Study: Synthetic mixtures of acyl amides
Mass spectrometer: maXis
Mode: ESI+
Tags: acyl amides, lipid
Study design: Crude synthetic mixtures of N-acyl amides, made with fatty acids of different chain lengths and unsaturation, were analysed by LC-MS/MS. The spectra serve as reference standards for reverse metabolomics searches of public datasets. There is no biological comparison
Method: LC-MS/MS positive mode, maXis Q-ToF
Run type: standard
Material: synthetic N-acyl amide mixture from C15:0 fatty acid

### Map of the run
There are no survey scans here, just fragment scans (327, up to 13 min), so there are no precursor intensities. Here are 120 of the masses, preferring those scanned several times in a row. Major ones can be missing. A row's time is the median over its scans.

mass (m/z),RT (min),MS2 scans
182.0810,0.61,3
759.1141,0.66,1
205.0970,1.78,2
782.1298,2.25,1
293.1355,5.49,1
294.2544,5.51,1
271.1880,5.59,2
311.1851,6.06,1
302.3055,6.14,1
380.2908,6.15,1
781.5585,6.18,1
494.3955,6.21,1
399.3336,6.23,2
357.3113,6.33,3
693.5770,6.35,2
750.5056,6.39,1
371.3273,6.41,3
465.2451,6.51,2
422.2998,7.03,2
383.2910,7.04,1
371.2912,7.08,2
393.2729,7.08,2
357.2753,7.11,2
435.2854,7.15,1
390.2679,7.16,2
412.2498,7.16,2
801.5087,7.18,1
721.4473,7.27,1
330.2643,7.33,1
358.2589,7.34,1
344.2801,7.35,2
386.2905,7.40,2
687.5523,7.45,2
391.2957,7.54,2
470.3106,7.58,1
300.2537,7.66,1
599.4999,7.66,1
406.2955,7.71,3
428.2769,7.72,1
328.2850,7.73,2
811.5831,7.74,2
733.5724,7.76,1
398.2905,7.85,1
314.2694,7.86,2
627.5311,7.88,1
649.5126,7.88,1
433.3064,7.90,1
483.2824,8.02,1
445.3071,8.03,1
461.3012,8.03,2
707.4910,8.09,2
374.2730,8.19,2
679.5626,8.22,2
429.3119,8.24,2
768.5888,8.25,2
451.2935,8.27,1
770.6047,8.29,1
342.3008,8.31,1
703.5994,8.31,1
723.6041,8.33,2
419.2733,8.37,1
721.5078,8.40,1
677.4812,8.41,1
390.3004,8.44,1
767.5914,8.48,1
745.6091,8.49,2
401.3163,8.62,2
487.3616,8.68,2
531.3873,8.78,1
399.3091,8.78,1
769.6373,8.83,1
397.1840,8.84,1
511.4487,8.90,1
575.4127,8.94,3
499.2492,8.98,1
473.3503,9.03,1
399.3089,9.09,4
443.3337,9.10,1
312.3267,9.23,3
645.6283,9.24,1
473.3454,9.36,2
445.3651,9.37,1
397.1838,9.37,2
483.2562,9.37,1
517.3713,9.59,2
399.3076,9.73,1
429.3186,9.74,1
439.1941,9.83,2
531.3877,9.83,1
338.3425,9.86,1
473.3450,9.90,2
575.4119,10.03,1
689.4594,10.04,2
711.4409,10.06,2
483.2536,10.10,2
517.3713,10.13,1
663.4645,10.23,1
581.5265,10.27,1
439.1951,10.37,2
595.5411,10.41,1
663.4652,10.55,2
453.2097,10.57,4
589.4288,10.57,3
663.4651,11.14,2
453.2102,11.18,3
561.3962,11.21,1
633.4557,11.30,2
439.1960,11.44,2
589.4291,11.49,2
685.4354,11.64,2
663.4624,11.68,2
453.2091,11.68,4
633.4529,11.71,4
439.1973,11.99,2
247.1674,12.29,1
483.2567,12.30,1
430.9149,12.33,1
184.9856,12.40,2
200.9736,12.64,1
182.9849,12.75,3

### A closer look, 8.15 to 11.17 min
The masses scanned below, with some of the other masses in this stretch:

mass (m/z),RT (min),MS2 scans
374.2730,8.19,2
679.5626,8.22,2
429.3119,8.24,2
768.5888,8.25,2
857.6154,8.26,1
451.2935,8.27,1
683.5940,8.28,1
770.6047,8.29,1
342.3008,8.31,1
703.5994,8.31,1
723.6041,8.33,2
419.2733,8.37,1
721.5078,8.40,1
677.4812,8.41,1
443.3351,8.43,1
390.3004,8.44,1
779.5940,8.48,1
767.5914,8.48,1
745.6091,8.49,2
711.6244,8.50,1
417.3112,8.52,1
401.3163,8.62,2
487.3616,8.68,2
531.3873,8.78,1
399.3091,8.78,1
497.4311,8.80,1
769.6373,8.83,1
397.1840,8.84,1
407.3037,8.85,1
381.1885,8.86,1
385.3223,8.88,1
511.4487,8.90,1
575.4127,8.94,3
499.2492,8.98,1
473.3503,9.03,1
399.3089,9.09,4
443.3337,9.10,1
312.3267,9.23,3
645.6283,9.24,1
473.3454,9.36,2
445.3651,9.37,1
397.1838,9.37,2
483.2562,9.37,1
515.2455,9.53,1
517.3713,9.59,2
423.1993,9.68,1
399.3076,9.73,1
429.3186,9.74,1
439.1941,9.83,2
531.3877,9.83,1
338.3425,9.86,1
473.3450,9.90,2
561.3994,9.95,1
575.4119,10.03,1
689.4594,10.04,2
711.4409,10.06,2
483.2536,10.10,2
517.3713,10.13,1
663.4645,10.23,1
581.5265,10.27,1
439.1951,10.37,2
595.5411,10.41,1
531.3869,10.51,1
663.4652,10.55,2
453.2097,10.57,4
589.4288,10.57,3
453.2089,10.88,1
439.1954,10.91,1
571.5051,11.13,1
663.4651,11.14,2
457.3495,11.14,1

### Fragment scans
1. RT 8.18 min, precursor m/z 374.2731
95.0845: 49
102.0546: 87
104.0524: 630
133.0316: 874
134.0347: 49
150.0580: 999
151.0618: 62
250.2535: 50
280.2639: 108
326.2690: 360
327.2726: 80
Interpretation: Likely formula C20H39NO3S ([M+H]+, ion C20H40NO3S+). Estimated probability 1.00. Class: Carboxylic acids and derivatives.
Peaks:
  m/z 95.0845 C7H11+
  m/z 102.0546 C4H8NO2+
  m/z 104.0524 C4H10NS+
  m/z 133.0316 C5H9O2S+
  m/z 150.0580 C5H12NO2S+
  m/z 326.2690 C19H36NO3+ loss of CH4S

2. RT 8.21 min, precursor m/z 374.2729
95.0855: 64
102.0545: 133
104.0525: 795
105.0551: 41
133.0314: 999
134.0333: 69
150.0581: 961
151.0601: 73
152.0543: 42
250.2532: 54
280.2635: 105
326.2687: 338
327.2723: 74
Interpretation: Likely formula C20H39NO3S ([M+H]+, ion C20H40NO3S+). Estimated probability 1.00. Class: Carboxylic acids and derivatives.
Peaks:
  m/z 95.0855 C7H11+
  m/z 102.0545 C4H8NO2+
  m/z 104.0525 C4H10NS+
  m/z 133.0314 C5H9O2S+
  m/z 150.0581 C5H12NO2S+
  m/z 250.2532 C17H32N+ loss of C3H8O3S
  m/z 280.2635 C18H34NO+ loss of C2H6O2S
  m/z 326.2687 C19H36NO3+ loss of CH4S

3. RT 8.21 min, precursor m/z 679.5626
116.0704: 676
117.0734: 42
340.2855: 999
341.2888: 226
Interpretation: Ion formula C40H75N2O6+; adduct and structure open. This scan alone may not settle the call. Estimated probability 0.92.
Peaks:
  m/z 116.0704 C5H10NO2+
  m/z 340.2855 C23H36N2+•

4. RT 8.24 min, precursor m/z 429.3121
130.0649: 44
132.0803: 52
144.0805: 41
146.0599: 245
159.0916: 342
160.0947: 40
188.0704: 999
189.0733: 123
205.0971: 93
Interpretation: Ion formula C26H41N2O3+; adduct and structure open. Estimated probability 1.00. Class: Carboxylic acids and derivatives.
Peaks:
  m/z 130.0649 C9H8N+
  m/z 132.0803 C9H10N+
  m/z 144.0805 C10H10N+
  m/z 146.0599 C9H8NO+
  m/z 159.0916 C10H11N2+
  m/z 188.0704 C11H10NO2+
  m/z 205.0971 C11H13N2O2+

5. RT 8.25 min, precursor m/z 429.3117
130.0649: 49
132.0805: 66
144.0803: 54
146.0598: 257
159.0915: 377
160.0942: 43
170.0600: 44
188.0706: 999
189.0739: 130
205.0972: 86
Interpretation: Ion formula C26H41N2O3+; adduct and structure open. Estimated probability 1.00. Class: Carboxylic acids and derivatives.
Peaks:
  m/z 130.0649 C9H8N+
  m/z 132.0805 C9H10N+
  m/z 144.0803 C10H10N+
  m/z 146.0598 C9H8NO+
  m/z 159.0915 C10H11N2+
  m/z 170.0600 C11H8NO+
  m/z 188.0706 C11H10NO2+
  m/z 205.0972 C11H13N2O2+

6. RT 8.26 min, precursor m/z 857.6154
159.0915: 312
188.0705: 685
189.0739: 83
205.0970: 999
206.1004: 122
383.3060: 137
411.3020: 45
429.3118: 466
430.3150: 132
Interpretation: Likely formula C26H40N2O3 ([2M+H]+, ion C52H81N4O6+). Another ion of the same compound would help confirm this. Estimated probability 0.79.
Peaks:
  m/z 159.0915 C10H11N2+
  m/z 188.0705 C11H10NO2+
  m/z 205.0970 C11H13N2O2+
  m/z 383.3060 C25H39N2O+
  m/z 429.3118 C29H39N3+•

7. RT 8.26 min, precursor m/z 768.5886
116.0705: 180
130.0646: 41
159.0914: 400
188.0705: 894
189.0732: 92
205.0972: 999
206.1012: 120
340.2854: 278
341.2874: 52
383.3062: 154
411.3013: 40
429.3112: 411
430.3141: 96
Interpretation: By mass alone: 159.0914 C10H11N2+, 116.0705 C5H10NO2+. Possible markers: 159.0914 (tryptophan immonium).

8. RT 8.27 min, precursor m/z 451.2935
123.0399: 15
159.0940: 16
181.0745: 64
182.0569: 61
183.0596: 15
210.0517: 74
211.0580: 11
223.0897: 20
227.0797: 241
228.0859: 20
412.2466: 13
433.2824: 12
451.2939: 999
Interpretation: Comes out with scan 6, and together they fit one molecule, C26H40N2O3, as [2M+H]+ there and [M+Na]+ here. That would make the ion C26H40N2NaO3+.

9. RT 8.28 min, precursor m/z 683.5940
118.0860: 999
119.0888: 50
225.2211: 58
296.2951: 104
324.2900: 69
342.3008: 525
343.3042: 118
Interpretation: Ion formula C40H79N2O6+; adduct and structure open. Estimated probability 0.98. Class: Carboxylic acids and derivatives.
Peaks:
  m/z 118.0860 C5H12NO2+
  m/z 225.2211 C15H29O+

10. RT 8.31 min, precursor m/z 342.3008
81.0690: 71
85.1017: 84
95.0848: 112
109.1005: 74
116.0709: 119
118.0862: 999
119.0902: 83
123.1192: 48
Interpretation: Ion formula C20H40NO3+; adduct and structure open. Estimated probability 1.00.
Peaks:
  m/z 81.0690 C6H9+
  m/z 85.1017 C6H13+
  m/z 95.0848 C7H11+
  m/z 109.1005 C8H13+
  m/z 116.0709 C5H10NO2+
  m/z 118.0862 C5H12NO2+

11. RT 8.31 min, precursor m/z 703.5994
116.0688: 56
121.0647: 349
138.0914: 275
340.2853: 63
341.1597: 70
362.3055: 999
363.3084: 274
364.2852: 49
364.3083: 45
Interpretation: By mass alone: 138.0914 C8H12NO+, 121.0647 C8H9O+.

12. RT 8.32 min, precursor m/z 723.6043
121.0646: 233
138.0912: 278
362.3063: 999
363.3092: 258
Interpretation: The ion at 362.3063 would be the monomer if this is a proton-bound dimer. By mass alone: 138.0912 C8H12NO+, 121.0646 C8H9O+.

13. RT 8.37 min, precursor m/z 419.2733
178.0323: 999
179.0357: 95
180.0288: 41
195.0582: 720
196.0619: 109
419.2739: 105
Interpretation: Formula candidates: C24H39N2O2S+ 0.25.

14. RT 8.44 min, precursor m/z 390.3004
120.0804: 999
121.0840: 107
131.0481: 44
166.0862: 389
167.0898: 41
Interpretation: Neutral formula C24H39NO3 ([M+H]+); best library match Phe-C15:0, SMILES c1(CC(NC(=O)CCCCCCCCCCCCCC)C(=O)O)ccccc1. The spectrum does not place double bonds or branches.
Peaks:
  m/z 120.0804 C8H10N+
  m/z 131.0481 C9H7O+
  m/z 166.0862 C9H12NO2+

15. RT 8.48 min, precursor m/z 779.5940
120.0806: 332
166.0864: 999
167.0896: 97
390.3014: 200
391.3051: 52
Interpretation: Comes out with scan 14, and together they fit one molecule, C24H39NO3, as [M+H]+ there and [2M+H]+ here. Likely Phe-C15:0, CCCCCCCCCCCCCCC(=O)NC(Cc1ccccc1)C(=O)O or a close isomer (C24H39NO3, [2M+H]+). Another ion of the same compound would help confirm this. Estimated probability 0.74.
Peaks:
  m/z 120.0806 C8H10N+
  m/z 166.0864 C9H12NO2+
  m/z 390.3014 C27H38N2+•

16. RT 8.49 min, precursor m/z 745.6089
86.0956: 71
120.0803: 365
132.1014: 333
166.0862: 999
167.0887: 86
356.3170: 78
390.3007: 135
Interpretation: By mass alone: 166.0862 C9H12NO2+, 132.1014 C6H14NO2+, 120.0803 C8H10N+. Possible markers: 120.0803 (phenylalanine immonium).

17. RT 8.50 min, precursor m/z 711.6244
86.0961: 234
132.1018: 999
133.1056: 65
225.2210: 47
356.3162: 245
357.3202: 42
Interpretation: Ion formula C42H83N2O6+; adduct and structure open. Estimated probability 0.99. Class: Carboxylic acids and derivatives.
Structure candidates for C21H41NO3 [2M+H]+, most likely first:
  4-methyl-2-(pentadecanoylamino)pentanoic acid, CCCCCCCCCCCCCCC(=O)NC(CC(C)C)C(=O)O (in silico) (0.15)
  3-methyl-2-(pentadecanoylamino)pentanoic acid, CCCCCCCCCCCCCCC(=O)NC(C(=O)O)C(C)CC (0.03)
  other (0.82)
Peaks:
  m/z 86.0961 C5H12N+
  m/z 132.1018 C6H14NO2+
  m/z 225.2210 C15H29O+
  m/z 356.3162 C21H42NO3+

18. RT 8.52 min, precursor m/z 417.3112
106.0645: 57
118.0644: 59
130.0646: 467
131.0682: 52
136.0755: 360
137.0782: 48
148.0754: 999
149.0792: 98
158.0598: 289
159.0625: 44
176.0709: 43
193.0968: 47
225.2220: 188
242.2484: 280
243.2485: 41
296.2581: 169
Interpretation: Best ion formula, uncertain: C25H41N2O3+. Estimated probability 0.84.
Peaks:
  m/z 106.0645 C7H8N+
  m/z 118.0644 C8H8N+
  m/z 130.0646 C9H8N+
  m/z 136.0755 C8H10NO+
  m/z 148.0754 C9H10NO+
  m/z 158.0598 C10H8NO+
  m/z 176.0709 C10H10NO2+
  m/z 193.0968 C10H13N2O2+
  m/z 296.2581 C18H34NO2+ loss of C7H7NO

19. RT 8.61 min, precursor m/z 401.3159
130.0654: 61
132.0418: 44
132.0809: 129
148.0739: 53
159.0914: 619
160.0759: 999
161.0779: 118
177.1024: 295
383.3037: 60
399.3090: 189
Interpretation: Likely formula C25H40N2O2 ([M+H]+, ion C25H41N2O2+). Estimated probability 0.99. Class: Indoles and derivatives.
Structure candidates for C25H40N2O2 [M+H]+, most likely first:
  N-[2-(5-hydroxy-1H-indol-3-yl)ethyl]pentadecanamide, CCCCCCCCCCCCCCC(=O)NCCc1c[nH]c2ccc(O)cc12 (in silico) (0.15)
  other (0.85)
Peaks:
  m/z 130.0654 C9H8N+
  m/z 132.0809 C9H10N+
  m/z 159.0914 C10H11N2+
  m/z 160.0759 C10H10NO+
  m/z 177.1024 C10H13N2O+
  m/z 383.3037 C25H39N2O+ loss of H2O

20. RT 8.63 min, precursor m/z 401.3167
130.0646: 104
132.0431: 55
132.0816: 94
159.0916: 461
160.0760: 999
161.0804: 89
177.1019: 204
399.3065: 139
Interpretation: Likely formula C25H40N2O2 ([M+H]+, ion C25H41N2O2+). Estimated probability 0.99.
Structure candidates for C25H40N2O2 [M+H]+, most likely first:
  N-[2-(5-hydroxy-1H-indol-3-yl)ethyl]pentadecanamide, CCCCCCCCCCCCCCC(=O)NCCc1c[nH]c2ccc(O)cc12 (in silico) (0.15)
  other (0.85)
Peaks:
  m/z 130.0646 C9H8N+
  m/z 132.0431 C8H6NO+
  m/z 159.0916 C10H11N2+
  m/z 160.0760 C10H10NO+
  m/z 177.1019 C10H13N2O+

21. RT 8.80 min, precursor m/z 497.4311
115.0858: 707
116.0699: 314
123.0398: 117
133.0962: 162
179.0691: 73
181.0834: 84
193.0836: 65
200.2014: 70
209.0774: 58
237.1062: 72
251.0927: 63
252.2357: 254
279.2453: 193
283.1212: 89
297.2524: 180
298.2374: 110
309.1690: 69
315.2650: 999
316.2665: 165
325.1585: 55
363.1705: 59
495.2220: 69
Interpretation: Best ion formula, uncertain: C29H57N2O4+. This scan alone may not settle the call.

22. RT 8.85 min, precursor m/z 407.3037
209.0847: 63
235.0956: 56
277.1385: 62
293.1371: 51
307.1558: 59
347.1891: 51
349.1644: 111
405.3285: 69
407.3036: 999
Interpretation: Ion formula C25H40N2NaO+; adduct and structure open. Another ion of the same compound would help confirm this.

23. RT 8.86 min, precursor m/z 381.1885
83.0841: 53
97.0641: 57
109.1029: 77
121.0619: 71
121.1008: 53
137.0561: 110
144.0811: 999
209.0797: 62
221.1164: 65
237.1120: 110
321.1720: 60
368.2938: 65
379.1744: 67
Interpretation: By mass alone: 121.1008 C9H13+, 97.0641 C6H9O+.

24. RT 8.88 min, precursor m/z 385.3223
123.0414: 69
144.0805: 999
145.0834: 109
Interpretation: By mass alone: 144.0805 C10H10N+. Formula candidates: C25H41N2O+ 0.30.

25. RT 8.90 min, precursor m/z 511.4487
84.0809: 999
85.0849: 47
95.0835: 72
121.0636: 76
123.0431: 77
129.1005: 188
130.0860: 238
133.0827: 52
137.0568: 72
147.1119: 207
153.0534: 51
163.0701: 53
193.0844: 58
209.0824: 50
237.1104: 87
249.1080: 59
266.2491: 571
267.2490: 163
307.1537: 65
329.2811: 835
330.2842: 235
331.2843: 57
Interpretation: By mass alone: 130.0860 C6H12NO2+, 84.0809 C5H10N+. Possible markers: 84.0809 (lysine or pipecolate immonium).

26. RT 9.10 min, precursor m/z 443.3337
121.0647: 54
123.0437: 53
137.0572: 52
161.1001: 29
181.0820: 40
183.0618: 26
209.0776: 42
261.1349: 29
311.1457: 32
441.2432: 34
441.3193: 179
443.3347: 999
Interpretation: By mass alone: 121.0647 C8H9O+.

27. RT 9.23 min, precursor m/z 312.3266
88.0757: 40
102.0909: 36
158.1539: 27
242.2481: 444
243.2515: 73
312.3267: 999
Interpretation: [M+H]+ of C20H41NO; a weak lead is amylamine-C15:0, CCCCCCCCCCCCCCC(=O)NCCCCC or something close to it. Estimated probability 0.53.
Peaks:
  m/z 88.0757 C4H10NO+
  m/z 102.0909 C5H12NO+
  m/z 158.1539 C9H20NO+ loss of C11H22
  m/z 242.2481 C15H32NO+ loss of C5H10
  m/z 312.3267 precursor

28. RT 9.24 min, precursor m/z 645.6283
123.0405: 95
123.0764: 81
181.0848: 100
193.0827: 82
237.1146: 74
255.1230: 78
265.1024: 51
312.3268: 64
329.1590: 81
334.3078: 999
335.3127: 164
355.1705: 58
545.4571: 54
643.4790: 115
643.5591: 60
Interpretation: Appears at about the same time as scan 27, and the two masses fit one molecule, C20H41NO, as [M+H]+ there and [2M+Na]+ here. From this scan alone: [2M+Na]+ of C20H41NO; a weak lead is N-hexyltetradecanamide, CCCCCCCCCCCCCC(=O)NCCCCCC or something close to it. Estimated probability 0.52. Class: Fatty Acyls. Another ion of the same compound would help confirm this.
Peaks:
  m/z 334.3078 C20H41NNaO+

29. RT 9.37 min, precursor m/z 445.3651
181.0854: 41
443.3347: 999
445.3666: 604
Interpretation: Best ion formula, uncertain: C27H50NaO3+. Another ion of the same compound would help confirm this. Much of the strong signal is not assigned to this ion.

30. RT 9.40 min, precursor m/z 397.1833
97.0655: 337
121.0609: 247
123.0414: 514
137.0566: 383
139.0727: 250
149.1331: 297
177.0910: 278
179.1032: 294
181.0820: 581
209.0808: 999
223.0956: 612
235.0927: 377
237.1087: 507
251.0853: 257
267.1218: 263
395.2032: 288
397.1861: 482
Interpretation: Best ion formula, uncertain: C18H30NaO8+. The call may need more than this one scan. Estimated probability 0.61.
Peaks:
  m/z 97.0655 C6H9O+
  m/z 137.0566 C6H10NaO2+
  m/z 139.0727 C6H12NaO2+
  m/z 149.1331 C11H17+
  m/z 177.0910 C11H13O2+
  m/z 179.1032 C9H16NaO2+
  m/z 223.0956 C12H15O4+
  m/z 235.0927 C11H16NaO4+ loss of C7H14O4
  m/z 267.1218 C14H19O5+
  m/z 397.1861 precursor

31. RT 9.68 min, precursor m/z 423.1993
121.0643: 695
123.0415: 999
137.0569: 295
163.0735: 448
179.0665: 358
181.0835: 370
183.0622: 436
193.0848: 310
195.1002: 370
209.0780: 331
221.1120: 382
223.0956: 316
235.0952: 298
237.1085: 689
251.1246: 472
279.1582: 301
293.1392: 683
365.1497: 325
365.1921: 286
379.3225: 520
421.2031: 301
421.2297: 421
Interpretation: Best ion formula, uncertain: C20H32NaO8+. Estimated probability 0.53.
Peaks:
  m/z 121.0643 C8H9O+
  m/z 137.0569 C6H10NaO2+
  m/z 163.0735 C8H12NaO2+
  m/z 179.0665 C8H12NaO3+
  m/z 181.0835 C8H14NaO3+
  m/z 183.0622 C7H12NaO4+
  m/z 193.0848 C11H13O3+
  m/z 195.1002 C11H15O3+
  m/z 223.0956 C12H15O4+
  m/z 235.0952 C13H15O4+
  m/z 251.1246 C12H20NaO4+ loss of C8H12O4
  m/z 279.1582 C16H23O4+ loss of C4H9NaO4
  m/z 365.1921 C18H30NaO6+ loss of C2H2O2

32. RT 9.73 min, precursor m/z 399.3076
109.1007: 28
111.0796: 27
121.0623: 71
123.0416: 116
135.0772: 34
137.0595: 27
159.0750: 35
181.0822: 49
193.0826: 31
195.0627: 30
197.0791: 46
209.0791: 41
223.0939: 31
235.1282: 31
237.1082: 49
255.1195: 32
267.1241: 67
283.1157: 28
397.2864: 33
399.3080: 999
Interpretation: By mass alone: 137.0595 C8H9O2+, 109.1007 C8H13+.

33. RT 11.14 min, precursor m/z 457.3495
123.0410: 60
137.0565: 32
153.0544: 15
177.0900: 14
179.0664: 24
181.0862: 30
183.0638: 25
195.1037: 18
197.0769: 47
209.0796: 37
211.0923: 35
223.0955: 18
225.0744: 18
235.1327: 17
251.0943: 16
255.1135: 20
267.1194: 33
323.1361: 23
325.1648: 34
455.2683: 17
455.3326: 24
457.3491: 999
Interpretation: By mass alone: 153.0544 C8H9O3+.

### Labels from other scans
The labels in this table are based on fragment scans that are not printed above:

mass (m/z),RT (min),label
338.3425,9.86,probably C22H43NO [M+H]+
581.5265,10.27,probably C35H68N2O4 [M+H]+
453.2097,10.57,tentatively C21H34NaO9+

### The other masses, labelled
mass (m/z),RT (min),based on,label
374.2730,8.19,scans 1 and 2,probably C20H39NO3S [M+H]+
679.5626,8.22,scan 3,probably C40H75N2O6+
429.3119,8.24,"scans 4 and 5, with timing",probably [M+H]+ of the molecule that gives 857.6154 (C26H40N2O3)
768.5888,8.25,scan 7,unknown
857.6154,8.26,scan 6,probably C26H40N2O3 [2M+H]+
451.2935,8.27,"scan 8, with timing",probably [M+Na]+ of the molecule that gives 857.6154 (C26H40N2O3)
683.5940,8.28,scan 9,C40H79N2O6+
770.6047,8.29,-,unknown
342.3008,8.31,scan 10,C20H40NO3+
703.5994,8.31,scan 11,unknown
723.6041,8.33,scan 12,unknown
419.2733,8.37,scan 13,unknown
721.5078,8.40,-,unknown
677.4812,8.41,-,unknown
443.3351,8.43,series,"probably a PEG-type polymer or detergent, one of a series 44.026 Da apart in neutral mass"
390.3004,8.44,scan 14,"putatively Phe-C15:0 or an isomer, C24H39NO3 [M+H]+"
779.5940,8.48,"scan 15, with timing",probably [2M+H]+ of the molecule that gives 390.3004 (putatively Phe-C15:0 or an isomer)
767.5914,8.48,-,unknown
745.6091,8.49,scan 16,unknown
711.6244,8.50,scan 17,C42H83N2O6+
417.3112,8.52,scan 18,tentatively C25H41N2O3+
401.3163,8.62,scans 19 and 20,probably C25H40N2O2 [M+H]+
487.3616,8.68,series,"probably a PEG-type polymer or detergent, one of a series 44.026 Da apart in neutral mass"
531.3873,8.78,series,"probably a PEG-type polymer or detergent, one of a series 44.026 Da apart in neutral mass"
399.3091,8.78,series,"probably a PEG-type polymer or detergent, one of a series 44.026 Da apart in neutral mass"
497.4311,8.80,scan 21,tentatively C29H57N2O4+
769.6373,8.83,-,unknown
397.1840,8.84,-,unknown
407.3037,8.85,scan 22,probably C25H40N2NaO+
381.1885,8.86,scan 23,unknown
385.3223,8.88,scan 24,unknown
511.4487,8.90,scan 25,unknown
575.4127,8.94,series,"probably a PEG-type polymer or detergent, one of a series 44.026 Da apart in neutral mass"
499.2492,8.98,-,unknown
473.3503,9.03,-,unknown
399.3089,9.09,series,"probably a PEG-type polymer or detergent, one of a series 44.026 Da apart in neutral mass"
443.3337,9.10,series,"probably a PEG-type polymer or detergent, one of a series 44.026 Da apart in neutral mass"
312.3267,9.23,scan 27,"tentatively amylamine-C15:0 or an isomer, C20H41NO [M+H]+"
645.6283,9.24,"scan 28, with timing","tentatively N-hexyltetradecanamide or an isomer, C20H41NO [2M+Na]+, though it may just be [2M+Na]+ of the molecule that gives 312.3267 (tentatively amylamine-C15:0 or an isomer)"
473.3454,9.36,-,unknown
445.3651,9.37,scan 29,tentatively C27H50NaO3+ (the spectrum may be mixed)
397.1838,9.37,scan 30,tentatively C18H30NaO8+
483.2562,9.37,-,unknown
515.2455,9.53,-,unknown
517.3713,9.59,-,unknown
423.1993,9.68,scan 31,tentatively C20H32NaO8+
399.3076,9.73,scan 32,unknown
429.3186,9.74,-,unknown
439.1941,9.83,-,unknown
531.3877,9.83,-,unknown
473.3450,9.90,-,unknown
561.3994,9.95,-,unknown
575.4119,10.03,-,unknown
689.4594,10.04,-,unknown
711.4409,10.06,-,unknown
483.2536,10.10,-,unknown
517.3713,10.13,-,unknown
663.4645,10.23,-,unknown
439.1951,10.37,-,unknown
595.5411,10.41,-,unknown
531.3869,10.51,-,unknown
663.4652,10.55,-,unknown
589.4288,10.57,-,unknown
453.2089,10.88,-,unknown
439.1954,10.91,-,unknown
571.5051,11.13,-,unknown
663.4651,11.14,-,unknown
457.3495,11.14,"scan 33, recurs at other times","unknown (perhaps background, or a peak's tail)"

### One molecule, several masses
- At 8.26 min, 3 masses probably come from one molecule, C26H40N2O3: 857.6154 [2M+H]+, 429.3119 [M+H]+ and 451.2935 [M+Na]+.
- At 8.44 min, 2 masses probably come from one molecule, putatively Phe-C15:0 or an isomer (C24H39NO3): 390.3004 [M+H]+ and 779.5940 [2M+H]+.